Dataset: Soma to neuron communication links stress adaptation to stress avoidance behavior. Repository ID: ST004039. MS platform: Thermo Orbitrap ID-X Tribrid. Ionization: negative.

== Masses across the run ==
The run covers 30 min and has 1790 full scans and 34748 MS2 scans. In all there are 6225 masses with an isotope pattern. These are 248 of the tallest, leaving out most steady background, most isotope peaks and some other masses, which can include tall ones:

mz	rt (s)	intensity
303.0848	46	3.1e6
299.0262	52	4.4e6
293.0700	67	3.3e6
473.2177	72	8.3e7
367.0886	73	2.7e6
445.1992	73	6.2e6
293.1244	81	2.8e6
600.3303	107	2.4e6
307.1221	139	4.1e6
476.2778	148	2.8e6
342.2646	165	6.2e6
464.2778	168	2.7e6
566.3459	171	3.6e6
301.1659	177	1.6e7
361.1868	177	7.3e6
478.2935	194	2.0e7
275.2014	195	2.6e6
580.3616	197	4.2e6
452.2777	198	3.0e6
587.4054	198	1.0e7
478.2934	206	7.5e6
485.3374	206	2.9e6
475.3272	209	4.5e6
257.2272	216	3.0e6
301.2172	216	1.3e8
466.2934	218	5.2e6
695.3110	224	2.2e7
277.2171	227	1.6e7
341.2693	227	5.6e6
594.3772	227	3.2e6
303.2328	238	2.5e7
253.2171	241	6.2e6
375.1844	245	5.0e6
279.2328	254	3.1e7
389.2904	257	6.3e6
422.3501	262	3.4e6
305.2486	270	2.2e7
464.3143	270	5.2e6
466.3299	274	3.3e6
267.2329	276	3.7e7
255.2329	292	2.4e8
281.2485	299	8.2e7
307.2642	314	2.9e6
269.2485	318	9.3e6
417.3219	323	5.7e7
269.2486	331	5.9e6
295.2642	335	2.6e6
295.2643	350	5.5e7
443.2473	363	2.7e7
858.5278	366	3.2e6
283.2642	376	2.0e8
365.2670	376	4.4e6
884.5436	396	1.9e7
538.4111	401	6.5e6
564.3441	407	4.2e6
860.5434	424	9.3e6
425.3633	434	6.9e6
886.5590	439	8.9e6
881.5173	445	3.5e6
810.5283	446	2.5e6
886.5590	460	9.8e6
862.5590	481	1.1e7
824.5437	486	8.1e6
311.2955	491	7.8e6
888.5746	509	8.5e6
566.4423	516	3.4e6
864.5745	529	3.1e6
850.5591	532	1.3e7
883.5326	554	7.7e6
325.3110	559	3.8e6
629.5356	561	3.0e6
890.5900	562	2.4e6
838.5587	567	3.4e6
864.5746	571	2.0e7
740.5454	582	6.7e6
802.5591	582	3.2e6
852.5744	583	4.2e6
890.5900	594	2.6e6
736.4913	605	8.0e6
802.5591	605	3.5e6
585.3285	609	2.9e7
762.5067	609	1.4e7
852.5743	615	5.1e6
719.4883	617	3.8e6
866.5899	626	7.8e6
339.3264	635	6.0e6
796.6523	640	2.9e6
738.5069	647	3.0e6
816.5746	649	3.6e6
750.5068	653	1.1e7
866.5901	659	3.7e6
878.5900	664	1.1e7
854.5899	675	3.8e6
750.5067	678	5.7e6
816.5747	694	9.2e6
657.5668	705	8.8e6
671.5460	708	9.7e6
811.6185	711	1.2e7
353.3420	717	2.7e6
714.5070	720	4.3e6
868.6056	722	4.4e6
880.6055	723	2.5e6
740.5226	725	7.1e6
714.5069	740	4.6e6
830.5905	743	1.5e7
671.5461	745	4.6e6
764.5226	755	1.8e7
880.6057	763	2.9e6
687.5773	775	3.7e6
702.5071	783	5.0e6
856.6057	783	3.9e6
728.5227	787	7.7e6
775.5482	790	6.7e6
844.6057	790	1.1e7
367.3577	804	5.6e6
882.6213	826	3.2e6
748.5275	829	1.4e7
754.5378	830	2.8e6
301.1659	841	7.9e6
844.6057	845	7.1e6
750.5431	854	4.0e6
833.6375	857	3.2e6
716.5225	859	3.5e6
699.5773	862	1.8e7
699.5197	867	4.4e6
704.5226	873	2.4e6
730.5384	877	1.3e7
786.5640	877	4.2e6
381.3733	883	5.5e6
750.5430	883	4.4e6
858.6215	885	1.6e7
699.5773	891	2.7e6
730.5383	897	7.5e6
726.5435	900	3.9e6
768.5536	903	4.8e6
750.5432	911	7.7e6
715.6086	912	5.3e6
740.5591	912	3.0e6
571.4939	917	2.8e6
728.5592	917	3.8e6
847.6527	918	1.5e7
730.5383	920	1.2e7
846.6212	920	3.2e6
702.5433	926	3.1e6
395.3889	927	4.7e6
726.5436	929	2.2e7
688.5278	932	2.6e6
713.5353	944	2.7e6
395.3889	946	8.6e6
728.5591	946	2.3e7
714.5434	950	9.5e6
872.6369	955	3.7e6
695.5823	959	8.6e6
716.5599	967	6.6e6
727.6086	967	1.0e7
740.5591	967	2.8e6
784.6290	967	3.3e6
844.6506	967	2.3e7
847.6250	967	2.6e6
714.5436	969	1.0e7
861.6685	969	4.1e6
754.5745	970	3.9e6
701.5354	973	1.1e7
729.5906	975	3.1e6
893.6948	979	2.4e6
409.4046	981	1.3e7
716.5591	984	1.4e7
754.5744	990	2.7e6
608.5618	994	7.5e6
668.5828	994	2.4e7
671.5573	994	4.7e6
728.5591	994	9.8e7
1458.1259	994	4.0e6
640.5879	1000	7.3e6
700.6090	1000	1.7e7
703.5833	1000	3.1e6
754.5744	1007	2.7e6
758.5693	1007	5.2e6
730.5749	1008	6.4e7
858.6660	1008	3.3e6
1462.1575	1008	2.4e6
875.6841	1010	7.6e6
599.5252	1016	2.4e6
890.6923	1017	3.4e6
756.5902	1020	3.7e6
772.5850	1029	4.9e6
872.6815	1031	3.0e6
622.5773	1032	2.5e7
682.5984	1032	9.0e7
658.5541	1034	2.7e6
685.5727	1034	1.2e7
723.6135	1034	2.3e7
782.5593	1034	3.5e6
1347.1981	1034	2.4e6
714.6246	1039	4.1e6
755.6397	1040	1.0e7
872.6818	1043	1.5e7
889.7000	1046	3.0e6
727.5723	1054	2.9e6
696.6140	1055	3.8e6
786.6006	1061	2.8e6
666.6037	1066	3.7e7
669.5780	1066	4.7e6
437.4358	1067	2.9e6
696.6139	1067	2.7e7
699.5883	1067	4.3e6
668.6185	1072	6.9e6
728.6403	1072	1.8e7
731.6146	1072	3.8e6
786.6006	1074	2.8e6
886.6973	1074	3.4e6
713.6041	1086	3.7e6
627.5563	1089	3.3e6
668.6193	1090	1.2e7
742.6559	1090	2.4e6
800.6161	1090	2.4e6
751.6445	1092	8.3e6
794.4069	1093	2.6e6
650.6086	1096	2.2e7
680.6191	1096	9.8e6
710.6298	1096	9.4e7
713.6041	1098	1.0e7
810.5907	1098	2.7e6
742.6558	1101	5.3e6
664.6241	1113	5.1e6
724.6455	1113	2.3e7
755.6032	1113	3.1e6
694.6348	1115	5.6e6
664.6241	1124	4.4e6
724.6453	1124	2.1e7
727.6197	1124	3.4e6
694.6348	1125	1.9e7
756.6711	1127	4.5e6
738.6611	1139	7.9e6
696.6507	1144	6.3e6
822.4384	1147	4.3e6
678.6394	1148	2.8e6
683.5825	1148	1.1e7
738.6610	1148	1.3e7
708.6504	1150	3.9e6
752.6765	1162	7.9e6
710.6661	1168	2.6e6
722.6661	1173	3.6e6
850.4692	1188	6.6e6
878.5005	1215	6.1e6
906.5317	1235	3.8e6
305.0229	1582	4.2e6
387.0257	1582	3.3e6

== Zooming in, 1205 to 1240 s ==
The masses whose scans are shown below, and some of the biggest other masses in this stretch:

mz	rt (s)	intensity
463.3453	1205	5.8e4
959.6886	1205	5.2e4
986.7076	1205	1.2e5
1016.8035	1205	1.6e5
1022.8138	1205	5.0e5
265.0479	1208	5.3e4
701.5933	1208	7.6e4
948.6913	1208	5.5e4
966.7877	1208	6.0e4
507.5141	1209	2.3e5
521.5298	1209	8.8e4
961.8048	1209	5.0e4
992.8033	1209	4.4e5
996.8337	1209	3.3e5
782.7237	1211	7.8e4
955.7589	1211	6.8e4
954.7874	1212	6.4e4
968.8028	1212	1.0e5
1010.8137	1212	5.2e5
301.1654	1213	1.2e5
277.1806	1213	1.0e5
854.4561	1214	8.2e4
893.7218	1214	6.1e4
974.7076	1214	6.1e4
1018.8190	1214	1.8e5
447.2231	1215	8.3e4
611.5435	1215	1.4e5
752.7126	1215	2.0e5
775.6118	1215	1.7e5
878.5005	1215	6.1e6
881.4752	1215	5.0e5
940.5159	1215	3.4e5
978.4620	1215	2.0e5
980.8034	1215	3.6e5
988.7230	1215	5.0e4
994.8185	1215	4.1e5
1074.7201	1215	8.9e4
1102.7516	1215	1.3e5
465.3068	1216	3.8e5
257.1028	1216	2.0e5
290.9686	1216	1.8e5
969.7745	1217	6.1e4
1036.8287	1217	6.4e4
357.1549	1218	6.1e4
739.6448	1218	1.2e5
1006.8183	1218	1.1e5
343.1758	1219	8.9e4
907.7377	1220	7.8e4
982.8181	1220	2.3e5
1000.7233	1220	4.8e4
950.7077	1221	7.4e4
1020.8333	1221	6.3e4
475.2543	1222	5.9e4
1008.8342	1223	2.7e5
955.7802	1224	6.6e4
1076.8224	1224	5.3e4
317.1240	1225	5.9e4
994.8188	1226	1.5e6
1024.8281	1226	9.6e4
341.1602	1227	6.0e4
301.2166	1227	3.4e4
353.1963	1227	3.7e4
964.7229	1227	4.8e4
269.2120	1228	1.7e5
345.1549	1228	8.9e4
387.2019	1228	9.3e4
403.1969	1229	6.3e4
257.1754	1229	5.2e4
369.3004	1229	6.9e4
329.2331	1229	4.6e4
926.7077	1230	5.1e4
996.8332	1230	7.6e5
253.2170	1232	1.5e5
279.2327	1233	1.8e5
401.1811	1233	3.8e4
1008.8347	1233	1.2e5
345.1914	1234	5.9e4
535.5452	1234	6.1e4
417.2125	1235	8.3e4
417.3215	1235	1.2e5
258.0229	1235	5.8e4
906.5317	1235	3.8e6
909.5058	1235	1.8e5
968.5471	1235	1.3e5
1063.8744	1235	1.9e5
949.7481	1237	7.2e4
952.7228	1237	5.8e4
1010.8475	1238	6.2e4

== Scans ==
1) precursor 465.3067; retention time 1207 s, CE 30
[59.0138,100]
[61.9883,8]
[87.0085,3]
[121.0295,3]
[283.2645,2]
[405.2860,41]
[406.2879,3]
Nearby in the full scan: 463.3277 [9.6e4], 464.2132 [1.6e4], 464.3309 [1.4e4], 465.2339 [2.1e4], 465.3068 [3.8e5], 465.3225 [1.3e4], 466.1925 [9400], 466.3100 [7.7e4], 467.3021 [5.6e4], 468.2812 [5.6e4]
Precursor ion composition C23H45O9-; no structure assigned.
Peaks: 405.2860 = C21H41O7-; 59.0138 = C2H3O2-

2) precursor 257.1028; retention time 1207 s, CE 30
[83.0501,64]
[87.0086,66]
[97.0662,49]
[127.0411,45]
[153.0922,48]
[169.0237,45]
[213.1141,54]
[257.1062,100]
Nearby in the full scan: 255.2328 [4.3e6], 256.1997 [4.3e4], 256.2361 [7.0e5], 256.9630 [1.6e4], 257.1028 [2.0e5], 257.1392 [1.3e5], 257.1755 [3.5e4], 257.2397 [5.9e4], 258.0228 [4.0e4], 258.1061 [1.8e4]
Composition C12H17O6-; not identified further. Estimated probability 0.96.
Peaks: 213.1141 = C11H17O4-; 153.0922 = C9H13O2-; 97.0662 = C6H9O-; 87.0086 = C3H3O3-; 83.0501 = C5H7O-

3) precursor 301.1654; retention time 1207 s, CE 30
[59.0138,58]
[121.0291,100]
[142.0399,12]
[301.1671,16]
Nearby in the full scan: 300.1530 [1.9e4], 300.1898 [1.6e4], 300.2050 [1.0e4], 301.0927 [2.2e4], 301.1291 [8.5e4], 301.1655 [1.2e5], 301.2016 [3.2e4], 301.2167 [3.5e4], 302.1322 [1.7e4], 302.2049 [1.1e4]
Composition C15H25O6-; not identified further. Estimated probability 0.91.
Peaks: 301.1671 = precursor; 121.0291 = C7H5O2-; 59.0138 = C2H3O2-

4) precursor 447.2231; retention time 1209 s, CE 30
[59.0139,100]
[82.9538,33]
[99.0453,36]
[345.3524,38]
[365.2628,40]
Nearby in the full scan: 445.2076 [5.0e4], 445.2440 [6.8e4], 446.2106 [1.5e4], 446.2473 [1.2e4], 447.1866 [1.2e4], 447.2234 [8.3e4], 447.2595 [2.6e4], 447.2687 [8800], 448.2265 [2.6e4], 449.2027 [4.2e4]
Best ion formula, uncertain: C21H35O10-. This scan alone may not settle the call. Estimated probability 0.88.
Peaks: 99.0453 = C5H7O2-; 59.0139 = C2H3O2-

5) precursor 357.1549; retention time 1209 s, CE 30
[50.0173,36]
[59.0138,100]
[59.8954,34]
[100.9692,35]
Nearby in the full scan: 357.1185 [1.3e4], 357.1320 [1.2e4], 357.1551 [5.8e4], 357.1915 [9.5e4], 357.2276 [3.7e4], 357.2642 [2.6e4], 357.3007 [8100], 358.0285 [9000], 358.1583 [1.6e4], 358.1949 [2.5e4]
Composition C17H25O8-; not identified further. This scan alone may not settle the call. The spectrum may be mixed.

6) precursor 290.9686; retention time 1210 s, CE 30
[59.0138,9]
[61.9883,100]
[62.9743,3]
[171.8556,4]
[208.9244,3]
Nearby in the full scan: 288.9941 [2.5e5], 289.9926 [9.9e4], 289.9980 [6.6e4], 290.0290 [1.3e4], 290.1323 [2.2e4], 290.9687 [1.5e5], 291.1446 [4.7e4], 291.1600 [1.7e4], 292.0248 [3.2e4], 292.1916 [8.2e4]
Tentative formulas, best first: C8H5Cl2N4O4-, score 0.15. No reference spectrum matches.

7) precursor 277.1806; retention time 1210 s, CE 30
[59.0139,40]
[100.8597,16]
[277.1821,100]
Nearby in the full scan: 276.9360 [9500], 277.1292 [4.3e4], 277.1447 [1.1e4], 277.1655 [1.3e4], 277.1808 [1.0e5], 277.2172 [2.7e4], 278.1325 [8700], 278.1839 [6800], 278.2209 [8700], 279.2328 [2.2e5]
Composition C17H25O3-; not identified further. This scan alone may not settle the call. Estimated probability 0.97. The spectrum may be mixed.
Peaks: 277.1821 = precursor; 59.0139 = C2H3O2-

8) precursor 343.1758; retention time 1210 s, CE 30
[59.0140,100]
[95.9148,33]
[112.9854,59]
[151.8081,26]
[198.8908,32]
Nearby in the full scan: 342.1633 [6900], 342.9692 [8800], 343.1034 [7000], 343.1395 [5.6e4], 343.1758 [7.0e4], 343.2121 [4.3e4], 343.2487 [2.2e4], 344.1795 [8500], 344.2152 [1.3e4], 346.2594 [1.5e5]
Best ion formula, uncertain: C17H27O7-. Some main peaks are unassigned, so the spectrum may be mixed. The spectrum may be mixed.

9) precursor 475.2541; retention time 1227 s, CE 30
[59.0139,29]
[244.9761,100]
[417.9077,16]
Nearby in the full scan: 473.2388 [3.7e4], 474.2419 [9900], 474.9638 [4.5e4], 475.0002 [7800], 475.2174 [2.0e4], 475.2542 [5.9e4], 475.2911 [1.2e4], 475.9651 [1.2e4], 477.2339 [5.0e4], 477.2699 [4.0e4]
Best ion formula, uncertain: C23H39O10-. Another ion of the same compound would help confirm this. Some main peaks are unassigned, so the spectrum may be mixed. The spectrum may be mixed.

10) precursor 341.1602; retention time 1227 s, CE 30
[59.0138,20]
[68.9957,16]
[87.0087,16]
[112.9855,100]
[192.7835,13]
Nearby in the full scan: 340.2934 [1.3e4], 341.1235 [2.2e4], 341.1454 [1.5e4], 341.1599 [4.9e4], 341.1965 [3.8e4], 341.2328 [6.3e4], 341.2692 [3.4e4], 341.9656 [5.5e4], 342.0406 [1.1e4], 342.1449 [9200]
Best ion formula, uncertain: C17H25O7-. Another ion of the same compound would help confirm this. Some main peaks are unassigned, so the spectrum may be mixed. The spectrum may be mixed.

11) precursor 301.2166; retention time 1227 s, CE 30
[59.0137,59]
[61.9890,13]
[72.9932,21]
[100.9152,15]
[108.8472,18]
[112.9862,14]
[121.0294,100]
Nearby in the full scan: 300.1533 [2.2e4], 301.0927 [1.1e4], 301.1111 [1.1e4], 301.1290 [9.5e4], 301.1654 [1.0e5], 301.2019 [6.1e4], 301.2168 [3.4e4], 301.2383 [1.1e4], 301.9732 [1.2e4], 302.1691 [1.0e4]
Composition C20H29O2-; not identified further. This scan alone may not settle the call. Estimated probability 0.96. The spectrum may be mixed.
Peaks: 121.0294 = C7H5O2-; 59.0137 = C2H3O2-

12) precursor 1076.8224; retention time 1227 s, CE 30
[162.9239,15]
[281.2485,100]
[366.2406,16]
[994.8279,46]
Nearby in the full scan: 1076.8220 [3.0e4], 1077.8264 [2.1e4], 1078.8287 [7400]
Best ion formula, uncertain: C61H116NNaO10P-.
Peaks: 281.2485 = C18H33O2-

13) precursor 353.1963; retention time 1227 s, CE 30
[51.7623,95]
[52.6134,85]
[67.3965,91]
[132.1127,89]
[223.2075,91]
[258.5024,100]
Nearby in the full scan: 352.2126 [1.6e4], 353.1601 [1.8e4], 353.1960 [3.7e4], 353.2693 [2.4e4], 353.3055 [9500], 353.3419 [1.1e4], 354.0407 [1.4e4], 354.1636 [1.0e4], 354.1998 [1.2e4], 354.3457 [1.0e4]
Composition C19H29O6-; not identified further. This scan alone may not settle the call. Some main peaks are unassigned, so the spectrum may be mixed. The spectrum may be mixed.

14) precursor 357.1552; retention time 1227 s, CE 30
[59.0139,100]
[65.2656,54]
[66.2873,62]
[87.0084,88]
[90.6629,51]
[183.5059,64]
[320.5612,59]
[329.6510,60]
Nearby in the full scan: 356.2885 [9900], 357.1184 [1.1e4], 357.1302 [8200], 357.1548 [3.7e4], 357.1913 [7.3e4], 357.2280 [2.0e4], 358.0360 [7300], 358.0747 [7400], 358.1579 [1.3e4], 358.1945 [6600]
Best ion formula, uncertain: C17H25O8-. Some main peaks are unassigned, so the spectrum may be mixed. The spectrum may be mixed.

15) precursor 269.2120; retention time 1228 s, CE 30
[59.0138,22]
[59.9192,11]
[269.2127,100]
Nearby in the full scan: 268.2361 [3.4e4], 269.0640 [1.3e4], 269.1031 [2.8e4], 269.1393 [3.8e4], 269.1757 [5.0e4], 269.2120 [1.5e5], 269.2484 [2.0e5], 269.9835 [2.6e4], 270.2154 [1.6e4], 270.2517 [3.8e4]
Composition C16H29O3-; not identified further. This scan alone may not settle the call. Estimated probability 0.90. The spectrum may be mixed.
Peaks: 269.2127 = precursor; 59.0138 = C2H3O2-

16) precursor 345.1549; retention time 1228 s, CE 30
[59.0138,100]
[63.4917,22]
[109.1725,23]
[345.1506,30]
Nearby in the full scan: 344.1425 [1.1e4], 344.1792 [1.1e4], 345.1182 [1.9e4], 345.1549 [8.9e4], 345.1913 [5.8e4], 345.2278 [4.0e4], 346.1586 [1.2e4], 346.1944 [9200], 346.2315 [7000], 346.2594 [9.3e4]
Composition C16H25O8-; not identified further. This scan alone may not settle the call. Estimated probability 0.96. The spectrum may be mixed.
Peaks: 59.0138 = C2H3O2-

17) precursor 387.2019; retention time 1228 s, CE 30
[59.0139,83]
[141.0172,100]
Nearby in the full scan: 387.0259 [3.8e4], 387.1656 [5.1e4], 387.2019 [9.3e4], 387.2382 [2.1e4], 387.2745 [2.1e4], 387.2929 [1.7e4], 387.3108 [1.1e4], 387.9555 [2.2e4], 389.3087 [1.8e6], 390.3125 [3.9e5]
Best ion formula, uncertain: C19H31O8-. This scan alone may not settle the call. The spectrum may be mixed.

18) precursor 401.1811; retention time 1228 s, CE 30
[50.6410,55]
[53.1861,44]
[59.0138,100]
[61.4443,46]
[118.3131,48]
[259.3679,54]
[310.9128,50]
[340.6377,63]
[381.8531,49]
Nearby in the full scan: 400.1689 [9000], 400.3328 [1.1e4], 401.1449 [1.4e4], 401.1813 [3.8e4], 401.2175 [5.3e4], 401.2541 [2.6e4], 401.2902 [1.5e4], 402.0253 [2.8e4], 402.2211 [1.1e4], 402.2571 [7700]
Best ion formula, uncertain: C19H29O9-. Some main peaks are unassigned, so the spectrum may be mixed. The spectrum may be mixed.

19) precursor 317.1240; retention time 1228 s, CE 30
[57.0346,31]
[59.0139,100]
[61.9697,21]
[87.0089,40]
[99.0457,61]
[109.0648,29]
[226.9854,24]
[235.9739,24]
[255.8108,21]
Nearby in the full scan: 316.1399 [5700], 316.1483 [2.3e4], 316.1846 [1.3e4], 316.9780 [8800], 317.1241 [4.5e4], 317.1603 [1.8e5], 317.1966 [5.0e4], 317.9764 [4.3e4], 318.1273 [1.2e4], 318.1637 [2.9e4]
Composition C14H21O8-; not identified further. This scan alone may not settle the call. Estimated probability 0.95. The spectrum may be mixed.
Peaks: 99.0457 = C5H7O2-; 87.0089 = C3H3O3-; 59.0139 = C2H3O2-; 57.0346 = C3H5O-

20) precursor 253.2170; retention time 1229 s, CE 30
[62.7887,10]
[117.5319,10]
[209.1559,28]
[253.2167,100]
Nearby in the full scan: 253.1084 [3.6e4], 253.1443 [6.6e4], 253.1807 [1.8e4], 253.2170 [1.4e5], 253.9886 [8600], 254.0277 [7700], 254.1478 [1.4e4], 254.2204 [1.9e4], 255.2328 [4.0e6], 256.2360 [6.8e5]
Composition C16H29O2-; not identified further. This scan alone may not settle the call.

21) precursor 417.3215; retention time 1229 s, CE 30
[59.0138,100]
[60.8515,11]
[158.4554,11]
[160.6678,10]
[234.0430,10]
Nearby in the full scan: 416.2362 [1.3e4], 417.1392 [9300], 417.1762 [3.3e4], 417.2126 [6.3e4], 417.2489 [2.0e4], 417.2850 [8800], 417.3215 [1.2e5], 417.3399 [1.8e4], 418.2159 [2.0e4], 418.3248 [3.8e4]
Composition C23H45O6-; not identified further. This scan alone may not settle the call. Estimated probability 0.96. The spectrum may be mixed.
Peaks: 59.0138 = C2H3O2-

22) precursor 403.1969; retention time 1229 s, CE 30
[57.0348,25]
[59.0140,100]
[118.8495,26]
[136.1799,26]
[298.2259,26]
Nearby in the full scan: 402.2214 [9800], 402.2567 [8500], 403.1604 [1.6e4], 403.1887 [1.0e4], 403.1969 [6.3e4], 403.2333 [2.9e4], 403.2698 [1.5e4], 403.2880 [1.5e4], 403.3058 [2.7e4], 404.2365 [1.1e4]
Best ion formula, uncertain: C19H31O9-. Estimated probability 0.54. The spectrum may be mixed.
Peaks: 59.0140 = C2H3O2-; 57.0348 = C3H5O-

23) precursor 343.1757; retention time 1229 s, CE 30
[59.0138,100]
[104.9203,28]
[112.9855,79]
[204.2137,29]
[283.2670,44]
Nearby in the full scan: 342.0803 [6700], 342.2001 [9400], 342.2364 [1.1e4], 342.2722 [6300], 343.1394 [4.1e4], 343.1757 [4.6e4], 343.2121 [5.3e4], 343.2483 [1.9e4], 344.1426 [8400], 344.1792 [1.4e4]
Best ion formula, uncertain: C17H27O7-. Some main peaks are unassigned, so the spectrum may be mixed. The spectrum may be mixed.

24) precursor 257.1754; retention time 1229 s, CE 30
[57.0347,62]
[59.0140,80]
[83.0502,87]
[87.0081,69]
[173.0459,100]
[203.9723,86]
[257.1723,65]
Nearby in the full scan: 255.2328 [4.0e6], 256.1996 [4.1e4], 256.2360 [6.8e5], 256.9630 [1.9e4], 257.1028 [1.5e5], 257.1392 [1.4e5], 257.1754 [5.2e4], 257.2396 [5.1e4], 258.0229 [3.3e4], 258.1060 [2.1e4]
Composition C14H25O4-; not identified further. Estimated probability 0.99. The spectrum may be mixed.
Peaks: 87.0081 = C3H3O3-; 83.0502 = C5H7O-; 59.0140 = C2H3O2-; 57.0347 = C3H5O-
Ranked candidates for C14H26O4 [M-H]-: 0.09 dibutyladipate, CCCCOC(=O)CCCCC(=O)OCCCC; 0.03 Ochracine C, C=C(CCC(O)CO)C(C)(C)CCC(=O)C(C)O; 0.88 not listed

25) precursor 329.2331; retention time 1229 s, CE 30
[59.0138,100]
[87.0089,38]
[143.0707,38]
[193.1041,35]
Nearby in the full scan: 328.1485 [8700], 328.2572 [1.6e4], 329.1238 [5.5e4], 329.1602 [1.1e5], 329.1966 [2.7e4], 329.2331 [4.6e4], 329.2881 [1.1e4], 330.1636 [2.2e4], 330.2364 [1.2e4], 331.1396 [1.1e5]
Best ion formula, uncertain: C18H33O5-. Estimated probability 0.85. The spectrum may be mixed.
Peaks: 143.0707 = C7H11O3-; 87.0089 = C3H3O3-; 59.0138 = C2H3O2-

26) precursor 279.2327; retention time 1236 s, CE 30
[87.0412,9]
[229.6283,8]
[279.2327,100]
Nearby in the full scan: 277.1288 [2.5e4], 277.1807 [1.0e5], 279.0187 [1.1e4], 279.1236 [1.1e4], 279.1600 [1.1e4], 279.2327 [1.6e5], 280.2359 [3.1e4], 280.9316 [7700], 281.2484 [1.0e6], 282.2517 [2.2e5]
Composition C18H31O2-; not identified further. This scan alone may not settle the call.

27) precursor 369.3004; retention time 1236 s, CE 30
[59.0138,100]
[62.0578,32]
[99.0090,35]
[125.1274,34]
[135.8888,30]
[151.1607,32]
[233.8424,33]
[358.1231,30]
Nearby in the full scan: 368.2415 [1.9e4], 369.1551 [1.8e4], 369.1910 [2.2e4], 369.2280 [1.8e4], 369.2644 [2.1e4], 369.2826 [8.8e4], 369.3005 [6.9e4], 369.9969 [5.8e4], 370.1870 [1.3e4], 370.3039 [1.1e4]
Best ion formula, uncertain: C22H41O4-. The spectrum may be mixed.

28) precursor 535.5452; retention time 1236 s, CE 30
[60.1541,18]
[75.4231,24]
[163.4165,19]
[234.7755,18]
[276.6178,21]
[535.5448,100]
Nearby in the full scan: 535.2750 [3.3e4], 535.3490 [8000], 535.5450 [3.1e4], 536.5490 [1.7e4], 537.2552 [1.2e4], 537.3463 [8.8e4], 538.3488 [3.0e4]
Best ion formula, uncertain: C36H71O2-. This scan alone may not settle the call. Some main peaks are unassigned, so the spectrum may be mixed. The spectrum may be mixed.

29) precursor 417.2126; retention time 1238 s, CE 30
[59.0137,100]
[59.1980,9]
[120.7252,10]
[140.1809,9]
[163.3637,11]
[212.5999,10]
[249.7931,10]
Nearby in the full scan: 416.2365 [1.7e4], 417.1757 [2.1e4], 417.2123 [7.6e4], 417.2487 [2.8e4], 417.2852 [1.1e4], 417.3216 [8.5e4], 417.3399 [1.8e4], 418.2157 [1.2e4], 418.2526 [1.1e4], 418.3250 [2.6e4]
Composition C20H33O9-; not identified further. This scan alone may not settle the call. Estimated probability 0.95. The spectrum may be mixed.
Peaks: 59.0137 = C2H3O2-

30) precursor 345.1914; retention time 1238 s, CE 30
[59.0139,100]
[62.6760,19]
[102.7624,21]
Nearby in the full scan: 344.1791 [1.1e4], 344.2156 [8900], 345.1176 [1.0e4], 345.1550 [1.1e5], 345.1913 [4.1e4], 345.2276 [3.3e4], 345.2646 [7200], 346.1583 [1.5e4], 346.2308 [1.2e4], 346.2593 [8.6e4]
Composition C17H29O7-; not identified further. This scan alone may not settle the call. Estimated probability 0.96. The spectrum may be mixed.
Peaks: 59.0139 = C2H3O2-

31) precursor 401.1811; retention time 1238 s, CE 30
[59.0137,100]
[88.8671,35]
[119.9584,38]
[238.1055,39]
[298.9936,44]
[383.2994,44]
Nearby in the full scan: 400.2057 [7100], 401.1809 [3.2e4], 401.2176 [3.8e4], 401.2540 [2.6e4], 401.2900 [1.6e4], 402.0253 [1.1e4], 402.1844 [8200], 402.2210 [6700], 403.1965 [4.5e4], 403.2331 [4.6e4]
Best ion formula, uncertain: C19H29O9-. This scan alone may not settle the call. Some main peaks are unassigned, so the spectrum may be mixed. The spectrum may be mixed.

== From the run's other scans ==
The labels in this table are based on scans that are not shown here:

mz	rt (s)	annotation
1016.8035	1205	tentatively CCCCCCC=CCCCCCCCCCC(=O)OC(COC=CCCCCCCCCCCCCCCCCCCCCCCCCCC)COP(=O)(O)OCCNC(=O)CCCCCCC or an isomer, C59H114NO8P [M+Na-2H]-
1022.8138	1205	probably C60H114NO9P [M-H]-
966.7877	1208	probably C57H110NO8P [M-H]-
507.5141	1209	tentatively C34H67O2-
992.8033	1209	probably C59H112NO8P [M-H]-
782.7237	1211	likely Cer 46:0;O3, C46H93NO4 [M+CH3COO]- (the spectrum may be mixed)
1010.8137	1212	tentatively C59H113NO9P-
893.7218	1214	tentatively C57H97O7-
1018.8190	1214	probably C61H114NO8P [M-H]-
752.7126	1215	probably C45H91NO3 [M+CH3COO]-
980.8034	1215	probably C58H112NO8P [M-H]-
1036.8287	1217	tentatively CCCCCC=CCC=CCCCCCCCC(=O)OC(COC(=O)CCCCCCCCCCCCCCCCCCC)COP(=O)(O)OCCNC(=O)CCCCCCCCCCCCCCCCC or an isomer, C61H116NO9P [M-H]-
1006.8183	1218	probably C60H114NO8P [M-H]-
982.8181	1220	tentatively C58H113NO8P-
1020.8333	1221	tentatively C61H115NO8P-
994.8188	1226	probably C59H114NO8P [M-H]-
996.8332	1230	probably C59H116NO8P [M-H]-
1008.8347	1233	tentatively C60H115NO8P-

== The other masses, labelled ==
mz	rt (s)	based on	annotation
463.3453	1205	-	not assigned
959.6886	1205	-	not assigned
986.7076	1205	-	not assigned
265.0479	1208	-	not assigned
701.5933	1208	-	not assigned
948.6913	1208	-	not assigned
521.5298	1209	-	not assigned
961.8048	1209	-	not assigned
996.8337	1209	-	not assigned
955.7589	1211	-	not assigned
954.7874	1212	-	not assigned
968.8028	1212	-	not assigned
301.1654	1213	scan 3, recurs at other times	C15H25O6- (perhaps background, or a peak's tail)
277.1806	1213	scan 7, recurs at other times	probably C17H25O3- (the spectrum may be mixed) (perhaps background, or a peak's tail)
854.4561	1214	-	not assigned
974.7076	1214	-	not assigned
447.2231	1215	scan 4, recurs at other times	tentatively C21H35O10- (perhaps background, or a peak's tail)
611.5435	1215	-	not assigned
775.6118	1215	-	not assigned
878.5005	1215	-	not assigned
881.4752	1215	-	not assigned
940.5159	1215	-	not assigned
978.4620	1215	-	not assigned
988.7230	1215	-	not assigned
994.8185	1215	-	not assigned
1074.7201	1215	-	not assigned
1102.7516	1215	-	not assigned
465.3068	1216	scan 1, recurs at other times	C23H45O9- (perhaps background, or a peak's tail)
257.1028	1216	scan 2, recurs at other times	C12H17O6- (perhaps background, or a peak's tail)
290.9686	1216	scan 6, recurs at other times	not assigned (perhaps background, or a peak's tail)
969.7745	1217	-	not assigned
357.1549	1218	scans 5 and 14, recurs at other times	probably C17H25O8- (the spectrum may be mixed) (perhaps background, or a peak's tail)
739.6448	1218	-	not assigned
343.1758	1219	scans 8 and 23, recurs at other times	tentatively C17H27O7- (the spectrum may be mixed) (perhaps background, or a peak's tail)
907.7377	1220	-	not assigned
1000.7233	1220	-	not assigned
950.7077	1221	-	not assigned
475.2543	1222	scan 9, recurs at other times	tentatively C23H39O10- (the spectrum may be mixed) (perhaps background, or a peak's tail)
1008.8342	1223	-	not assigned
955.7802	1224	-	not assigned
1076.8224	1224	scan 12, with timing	probably [M-H+CH3COONa]- of the molecule that gives 994.8188 (C59H114NO8P)
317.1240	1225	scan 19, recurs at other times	probably C14H21O8- (the spectrum may be mixed) (perhaps background, or a peak's tail)
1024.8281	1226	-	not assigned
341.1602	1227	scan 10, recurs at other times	tentatively C17H25O7- (the spectrum may be mixed) (perhaps background, or a peak's tail)
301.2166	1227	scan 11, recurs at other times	probably C20H29O2- (the spectrum may be mixed) (perhaps background, or a peak's tail)
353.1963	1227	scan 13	probably C19H29O6- (the spectrum may be mixed)
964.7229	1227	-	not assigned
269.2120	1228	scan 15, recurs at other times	probably C16H29O3- (the spectrum may be mixed) (perhaps background, or a peak's tail)
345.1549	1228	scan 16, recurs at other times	probably C16H25O8- (the spectrum may be mixed) (perhaps background, or a peak's tail)
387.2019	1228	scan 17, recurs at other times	tentatively C19H31O8- (the spectrum may be mixed) (perhaps background, or a peak's tail)
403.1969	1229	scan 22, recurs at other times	tentatively C19H31O9- (the spectrum may be mixed) (perhaps background, or a peak's tail)
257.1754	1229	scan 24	C14H25O4- (the spectrum may be mixed)
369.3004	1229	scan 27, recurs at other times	tentatively C22H41O4- (the spectrum may be mixed) (perhaps background, or a peak's tail)
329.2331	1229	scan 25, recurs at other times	tentatively C18H33O5- (the spectrum may be mixed) (perhaps background, or a peak's tail)
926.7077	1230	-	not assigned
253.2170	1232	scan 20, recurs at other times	probably C16H29O2- (perhaps background, or a peak's tail)
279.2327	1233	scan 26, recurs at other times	probably C18H31O2- (perhaps background, or a peak's tail)
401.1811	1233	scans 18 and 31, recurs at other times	tentatively C19H29O9- (the spectrum may be mixed) (perhaps background, or a peak's tail)
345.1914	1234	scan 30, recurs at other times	probably C17H29O7- (the spectrum may be mixed) (perhaps background, or a peak's tail)
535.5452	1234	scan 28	tentatively C36H71O2- (the spectrum may be mixed)
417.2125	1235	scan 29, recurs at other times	probably C20H33O9- (the spectrum may be mixed) (perhaps background, or a peak's tail)
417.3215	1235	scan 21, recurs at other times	probably C23H45O6- (the spectrum may be mixed) (perhaps background, or a peak's tail)
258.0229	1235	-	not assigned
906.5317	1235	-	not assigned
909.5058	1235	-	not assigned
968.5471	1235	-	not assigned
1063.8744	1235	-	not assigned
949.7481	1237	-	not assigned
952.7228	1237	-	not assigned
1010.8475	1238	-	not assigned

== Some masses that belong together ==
- At 1226 s, 2 masses probably come from one molecule, C59H114NO8P: 994.8188 [M-H]- and 1076.8224 [M-H+CH3COONa]-.